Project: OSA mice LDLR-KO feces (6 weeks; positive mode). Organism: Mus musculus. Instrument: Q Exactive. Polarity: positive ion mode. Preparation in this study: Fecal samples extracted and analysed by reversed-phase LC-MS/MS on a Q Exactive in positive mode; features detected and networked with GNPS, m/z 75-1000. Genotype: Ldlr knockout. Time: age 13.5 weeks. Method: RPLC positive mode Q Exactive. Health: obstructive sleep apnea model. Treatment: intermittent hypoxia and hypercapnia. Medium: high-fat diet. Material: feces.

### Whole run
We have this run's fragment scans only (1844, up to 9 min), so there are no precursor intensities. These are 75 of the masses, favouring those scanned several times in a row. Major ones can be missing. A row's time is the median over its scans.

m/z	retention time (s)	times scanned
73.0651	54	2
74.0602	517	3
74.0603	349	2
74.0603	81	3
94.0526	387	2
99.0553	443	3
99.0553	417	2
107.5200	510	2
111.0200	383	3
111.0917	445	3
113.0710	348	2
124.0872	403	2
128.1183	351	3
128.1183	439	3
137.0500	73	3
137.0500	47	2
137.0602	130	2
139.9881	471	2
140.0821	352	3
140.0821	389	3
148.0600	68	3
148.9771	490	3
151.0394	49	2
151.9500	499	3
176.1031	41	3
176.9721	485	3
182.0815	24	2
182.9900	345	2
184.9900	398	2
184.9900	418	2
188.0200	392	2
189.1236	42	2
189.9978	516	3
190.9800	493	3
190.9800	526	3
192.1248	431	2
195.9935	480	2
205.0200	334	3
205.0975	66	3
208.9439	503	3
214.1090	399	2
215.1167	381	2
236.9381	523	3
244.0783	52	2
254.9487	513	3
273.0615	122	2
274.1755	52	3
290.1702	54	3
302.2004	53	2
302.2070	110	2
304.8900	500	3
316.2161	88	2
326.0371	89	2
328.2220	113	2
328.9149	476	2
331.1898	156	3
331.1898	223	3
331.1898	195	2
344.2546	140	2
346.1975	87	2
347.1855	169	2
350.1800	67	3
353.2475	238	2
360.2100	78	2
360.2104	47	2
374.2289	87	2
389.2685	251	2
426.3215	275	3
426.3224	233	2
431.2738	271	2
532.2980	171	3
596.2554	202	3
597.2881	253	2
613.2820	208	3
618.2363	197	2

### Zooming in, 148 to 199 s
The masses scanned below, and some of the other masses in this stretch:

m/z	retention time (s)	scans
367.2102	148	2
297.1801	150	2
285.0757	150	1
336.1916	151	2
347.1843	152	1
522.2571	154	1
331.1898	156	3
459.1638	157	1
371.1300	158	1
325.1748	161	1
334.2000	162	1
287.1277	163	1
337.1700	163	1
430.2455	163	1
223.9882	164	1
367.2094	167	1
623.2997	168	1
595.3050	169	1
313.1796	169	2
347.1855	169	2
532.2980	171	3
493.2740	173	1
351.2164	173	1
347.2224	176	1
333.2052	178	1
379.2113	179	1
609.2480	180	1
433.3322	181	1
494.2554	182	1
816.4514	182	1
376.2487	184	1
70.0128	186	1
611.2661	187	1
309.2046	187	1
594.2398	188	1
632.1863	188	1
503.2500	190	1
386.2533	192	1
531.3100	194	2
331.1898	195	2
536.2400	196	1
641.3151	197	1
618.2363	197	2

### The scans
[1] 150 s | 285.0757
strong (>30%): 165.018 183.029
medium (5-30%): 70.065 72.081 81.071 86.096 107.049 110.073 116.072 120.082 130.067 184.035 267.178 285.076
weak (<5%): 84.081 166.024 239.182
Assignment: Fragments with one fitting formula: 86.096 C5H12N+, 81.071 C6H9+, 72.081 C4H10N+, 70.065 C4H8N+.

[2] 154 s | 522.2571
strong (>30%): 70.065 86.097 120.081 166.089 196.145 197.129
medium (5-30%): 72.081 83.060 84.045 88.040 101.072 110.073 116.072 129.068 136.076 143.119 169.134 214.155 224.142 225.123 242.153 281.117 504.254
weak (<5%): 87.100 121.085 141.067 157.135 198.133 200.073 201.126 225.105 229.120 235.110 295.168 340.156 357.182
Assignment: Ion C24H36N5O8+, likely [M+H]+ of C24H35N5O8; structure open. Confidence 0.93.
Structure candidates for C24H35N5O8 [M+H]+, most likely first:
  CC(C)CC(NC(=O)C(N)CCC(N)=O)C(=O)NC(CC(=O)O)C(=O)NC(Cc1ccccc1)C(=O)O (in silico) 15%
  CCC(C)C(NC(=O)C(N)CCC(N)=O)C(=O)NC(CC(=O)O)C(=O)NC(Cc1ccccc1)C(=O)O (in silico) 5%
  not listed 80%
Annotated peaks:
  70.065 C4H8N+
  72.081 C4H10N+
  83.060 C4H7N2+
  84.045 C4H6NO+
  86.097 C5H12N+
  88.040 C3H6NO2+
  101.072 C4H9N2O+
  120.081 C8H10N+
  136.076 C8H10NO+
  143.119 C7H15N2O+
  169.134 C9H17N2O+
  196.145 C10H18N3O+
  197.129 C10H17N2O2+
  214.155 C10H20N3O2+
  225.123 C11H17N2O3+
  281.117 C18H17O3+
  340.156 C20H22NO4+
  357.182 C20H25N2O4+

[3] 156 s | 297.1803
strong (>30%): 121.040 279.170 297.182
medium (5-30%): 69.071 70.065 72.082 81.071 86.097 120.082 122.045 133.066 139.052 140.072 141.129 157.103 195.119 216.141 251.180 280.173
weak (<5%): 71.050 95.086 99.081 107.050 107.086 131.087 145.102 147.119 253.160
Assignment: Ion formula C15H25N2O4+; adduct and structure open. Confidence 0.96.
Annotated peaks:
  69.071 C5H9+
  70.065 C4H8N+
  72.082 C4H10N+
  81.071 C6H9+
  86.097 C5H12N+
  121.040 C6H5N2O+
  279.170 C15H23N2O3+ loss of H2O
  297.182 precursor

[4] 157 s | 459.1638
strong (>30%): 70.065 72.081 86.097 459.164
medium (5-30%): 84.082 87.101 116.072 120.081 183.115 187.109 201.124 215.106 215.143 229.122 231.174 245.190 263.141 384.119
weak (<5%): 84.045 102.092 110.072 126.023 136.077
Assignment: Fragments with one fitting formula: 120.081 C8H10N+, 86.097 C5H12N+, 84.082 C5H10N+, 72.081 C4H10N+, 70.065 C4H8N+.

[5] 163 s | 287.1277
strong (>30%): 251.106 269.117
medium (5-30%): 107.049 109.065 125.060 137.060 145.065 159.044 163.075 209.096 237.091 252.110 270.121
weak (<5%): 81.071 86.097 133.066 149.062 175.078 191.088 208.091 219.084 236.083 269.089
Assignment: Ion C17H19O4+, likely [M+H]+ of C17H18O4; structure open. Confidence 0.89.
Annotated peaks:
  107.049 C7H7O+
  109.065 C7H9O+
  125.060 C7H9O2+
  137.060 C8H9O2+
  145.065 C10H9O+
  159.044 C10H7O2+
  163.075 C10H11O2+
  209.096 C15H13O+ loss of C2H6O3
  237.091 C16H13O2+
  251.106 C17H15O2+ loss of 2 H2O
  269.117 C17H17O3+ loss of H2O

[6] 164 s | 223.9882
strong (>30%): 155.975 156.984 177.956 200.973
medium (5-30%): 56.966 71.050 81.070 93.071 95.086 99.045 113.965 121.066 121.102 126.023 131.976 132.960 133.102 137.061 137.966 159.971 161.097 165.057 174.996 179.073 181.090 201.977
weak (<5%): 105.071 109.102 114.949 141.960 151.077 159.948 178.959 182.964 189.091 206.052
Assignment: Likely inorganic or metal-containing ion. Confidence 0.80.

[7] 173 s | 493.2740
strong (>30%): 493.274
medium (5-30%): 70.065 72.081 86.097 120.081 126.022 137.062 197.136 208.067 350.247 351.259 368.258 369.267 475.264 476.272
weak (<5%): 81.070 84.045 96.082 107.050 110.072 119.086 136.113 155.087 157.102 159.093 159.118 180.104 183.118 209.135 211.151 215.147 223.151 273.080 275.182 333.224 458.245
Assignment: Formula C24H37FN6O2S ([M+H]+), rings plus double bonds: 9. No structure assigned.
Annotated peaks:
  70.065 C4H8N+
  72.081 C4H10N+
  81.070 C6H9+
  84.045 C4H6NO+
  86.097 C5H12N+
  96.082 C6H10N+
  107.050 C4H8FO2+
  120.081 C8H10N+
  136.113 C6H15FNO+
  155.087 C9H12FO+
  159.093 C7H12FN2O+
  159.118 C9H16FO+
  183.118 C11H16FO+
  197.136 C12H21S+
  208.067 C5H11FN5OS+
  209.135 C13H18FO+
  211.151 C13H23S+
  215.147 C12H23OS+
  223.151 C14H23S+
  475.264 C24H36FN6OS+ loss of H2O
  476.272 C24H37FN6OS+•
  493.274 precursor

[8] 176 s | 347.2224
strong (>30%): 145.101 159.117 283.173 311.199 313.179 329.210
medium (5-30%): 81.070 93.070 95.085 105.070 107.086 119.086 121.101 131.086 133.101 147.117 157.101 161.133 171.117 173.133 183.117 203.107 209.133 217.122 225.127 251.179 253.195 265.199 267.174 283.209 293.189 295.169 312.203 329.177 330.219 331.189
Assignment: Ion formula C21H31O4+; adduct and structure open. Confidence 0.99.
Annotated peaks:
  81.070 C6H9+
  93.070 C7H9+
  95.085 C7H11+
  105.070 C8H9+
  107.086 C8H11+
  119.086 C9H11+
  121.101 C9H13+
  131.086 C10H11+
  133.101 C10H13+
  145.101 C11H13+
  147.117 C11H15+
  157.101 C12H13+
  159.117 C12H15+
  161.133 C12H17+
  171.117 C13H15+
  173.133 C13H17+
  183.117 C14H15+
  203.107 C13H15O2+
  217.122 C14H17O2+
  251.179 C19H23+
  253.195 C19H25+ loss of C2H6O4
  267.174 C19H23O+
  293.189 C21H25O+ loss of 3 H2O
  295.169 C20H23O2+
  311.199 C21H27O2+ loss of 2 H2O
  313.179 C20H25O3+
  329.210 C21H29O3+ loss of H2O
  330.219 C21H30O3+•
  331.189 C20H27O4+ loss of CH4

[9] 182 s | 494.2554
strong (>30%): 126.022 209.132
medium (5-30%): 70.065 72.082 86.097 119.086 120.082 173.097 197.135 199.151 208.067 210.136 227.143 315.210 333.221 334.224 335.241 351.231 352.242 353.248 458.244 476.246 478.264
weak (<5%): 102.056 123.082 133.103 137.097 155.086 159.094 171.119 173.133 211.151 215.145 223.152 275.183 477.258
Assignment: Ion formula C26H40NO6S+; adduct and structure open. Confidence 0.97.
Annotated peaks:
  70.065 C4H8N+
  72.082 C4H10N+
  86.097 C5H12N+
  119.086 C9H11+
  126.022 C2H8NO3S+
  155.086 C12H11+
  173.097 C12H13O+
  197.135 C12H21S+
  199.151 C12H23S+
  209.132 C16H17+
  211.151 C13H23S+
  223.152 C14H23S+
  227.143 C16H19O+
  315.210 C24H27+
  333.221 C24H29O+
  351.231 C24H31O2+
  353.248 C24H33O2+
  476.246 C26H38NO5S+ loss of H2O

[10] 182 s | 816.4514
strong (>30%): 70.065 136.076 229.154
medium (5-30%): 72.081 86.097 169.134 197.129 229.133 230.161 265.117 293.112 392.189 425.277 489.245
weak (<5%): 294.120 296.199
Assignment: Ion C40H62N7O11+, likely [M+H]+ of C40H61N7O11; structure open. Confidence 0.91.
Annotated peaks:
  70.065 C4H8N+
  72.081 C4H10N+
  86.097 C5H12N+
  136.076 C8H10NO+
  169.134 C9H17N2O+
  197.129 C10H17N2O2+
  229.133 C14H17N2O+
  229.154 C11H21N2O3+
  230.161 C9H20N5O2+
  265.117 C13H17N2O4+
  293.112 C14H17N2O5+

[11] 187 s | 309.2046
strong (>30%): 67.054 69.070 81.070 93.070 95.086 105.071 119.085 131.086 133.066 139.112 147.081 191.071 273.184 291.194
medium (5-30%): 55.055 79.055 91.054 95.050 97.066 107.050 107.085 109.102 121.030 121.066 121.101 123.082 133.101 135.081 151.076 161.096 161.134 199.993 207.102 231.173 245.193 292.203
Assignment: Ion formula C18H29O4+; adduct and structure open. Confidence 1.00.
Annotated peaks:
  55.055 C4H7+
  67.054 C5H7+
  69.070 C5H9+
  79.055 C6H7+
  81.070 C6H9+
  91.054 C7H7+
  93.070 C7H9+
  95.050 C6H7O+
  95.086 C7H11+
  97.066 C6H9O+
  107.085 C8H11+
  119.085 C9H11+
  121.101 C9H13+
  131.086 C10H11+
  133.101 C10H13+
  135.081 C9H11O+
  139.112 C9H15O+
  147.081 C10H11O+
  151.076 C9H11O2+
  161.096 C11H13O+
  207.102 C12H15O3+
  231.173 C16H23O+ loss of C2H6O3
  273.184 C18H25O2+ loss of 2 H2O
  291.194 C18H27O3+ loss of H2O
  292.203 C18H28O3+•

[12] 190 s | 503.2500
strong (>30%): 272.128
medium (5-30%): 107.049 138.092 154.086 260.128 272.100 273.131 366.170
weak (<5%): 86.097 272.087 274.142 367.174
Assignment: Ranked ion formulas (unconfirmed): C25H35N4O7+ 0.08. Fragments with one fitting formula: 138.092 C8H12NO+.

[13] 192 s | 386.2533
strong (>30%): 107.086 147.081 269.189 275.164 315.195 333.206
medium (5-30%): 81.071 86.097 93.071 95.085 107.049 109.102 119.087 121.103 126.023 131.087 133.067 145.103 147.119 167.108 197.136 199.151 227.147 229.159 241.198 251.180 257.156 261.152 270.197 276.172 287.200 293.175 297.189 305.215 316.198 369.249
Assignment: Ion C20H36NO6+, likely [M+NH4]+ of C20H32O6; structure open. Confidence 0.97.
Annotated peaks:
  81.071 C6H9+
  93.071 C7H9+
  95.085 C7H11+
  107.049 C7H7O+
  107.086 C8H11+
  147.081 C10H11O+
  251.180 C19H23+
  269.189 C19H25O+
  270.197 C19H26O+•
  275.164 C17H23O3+
  276.172 C17H24O3+•
  287.200 C19H27O2+
  293.175 C17H25O4+
  315.195 C20H27O3+
  333.206 C20H29O4+ loss of 2 H2O + NH3
  369.249 C20H35NO5+•

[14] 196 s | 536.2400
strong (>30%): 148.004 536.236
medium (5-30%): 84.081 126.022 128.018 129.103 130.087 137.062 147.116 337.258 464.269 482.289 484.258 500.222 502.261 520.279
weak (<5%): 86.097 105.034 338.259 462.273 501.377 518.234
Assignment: Fragments with one fitting formula: 130.087 C6H12NO2+, 84.081 C5H10N+.

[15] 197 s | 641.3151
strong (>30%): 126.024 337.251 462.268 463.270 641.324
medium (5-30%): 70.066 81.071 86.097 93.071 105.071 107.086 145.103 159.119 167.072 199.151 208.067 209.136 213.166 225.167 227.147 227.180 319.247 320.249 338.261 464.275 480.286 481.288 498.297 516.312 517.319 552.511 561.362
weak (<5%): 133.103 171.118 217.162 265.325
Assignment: Fragments with one fitting formula: 107.086 C8H11+, 93.071 C7H9+, 86.097 C5H12N+, 70.066 C4H8N+.

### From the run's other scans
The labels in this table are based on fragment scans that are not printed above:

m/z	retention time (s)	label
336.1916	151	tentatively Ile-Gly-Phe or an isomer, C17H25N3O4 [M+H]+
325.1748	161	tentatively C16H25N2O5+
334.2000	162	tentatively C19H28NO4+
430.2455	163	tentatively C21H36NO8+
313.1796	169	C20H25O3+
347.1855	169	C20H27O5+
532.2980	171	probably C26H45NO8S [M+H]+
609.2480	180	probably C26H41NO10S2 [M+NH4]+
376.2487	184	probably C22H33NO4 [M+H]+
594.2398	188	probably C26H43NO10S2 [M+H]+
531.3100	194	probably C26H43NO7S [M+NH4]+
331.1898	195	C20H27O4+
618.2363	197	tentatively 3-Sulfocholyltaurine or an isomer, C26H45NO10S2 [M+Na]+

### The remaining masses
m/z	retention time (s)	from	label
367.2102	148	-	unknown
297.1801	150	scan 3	C15H25N2O4+
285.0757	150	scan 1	unknown
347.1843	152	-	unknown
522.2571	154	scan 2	probably C24H35N5O8 [M+H]+
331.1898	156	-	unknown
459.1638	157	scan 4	unknown
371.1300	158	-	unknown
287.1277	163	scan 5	probably C17H18O4 [M+H]+
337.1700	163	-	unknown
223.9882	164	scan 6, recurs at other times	probably an inorganic or metal-containing ion (perhaps background, or a peak's tail)
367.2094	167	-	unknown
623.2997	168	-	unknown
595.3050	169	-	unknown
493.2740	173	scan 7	probably C24H37FN6O2S [M+H]+
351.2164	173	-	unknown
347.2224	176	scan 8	C21H31O4+
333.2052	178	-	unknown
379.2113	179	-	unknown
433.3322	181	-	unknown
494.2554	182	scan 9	C26H40NO6S+
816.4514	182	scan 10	probably C40H61N7O11 [M+H]+
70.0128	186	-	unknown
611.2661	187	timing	probably [M+NH4]+ of the molecule that gives 594.2398 (C26H43NO10S2)
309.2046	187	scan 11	C18H29O4+
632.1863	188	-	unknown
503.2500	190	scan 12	unknown
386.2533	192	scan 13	probably C20H32O6 [M+NH4]+
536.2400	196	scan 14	unknown
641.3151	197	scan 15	unknown

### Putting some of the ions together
- At 188 s, 2 masses probably come from one molecule, C26H43NO10S2: 594.2398 [M+H]+ and 611.2661 [M+NH4]+.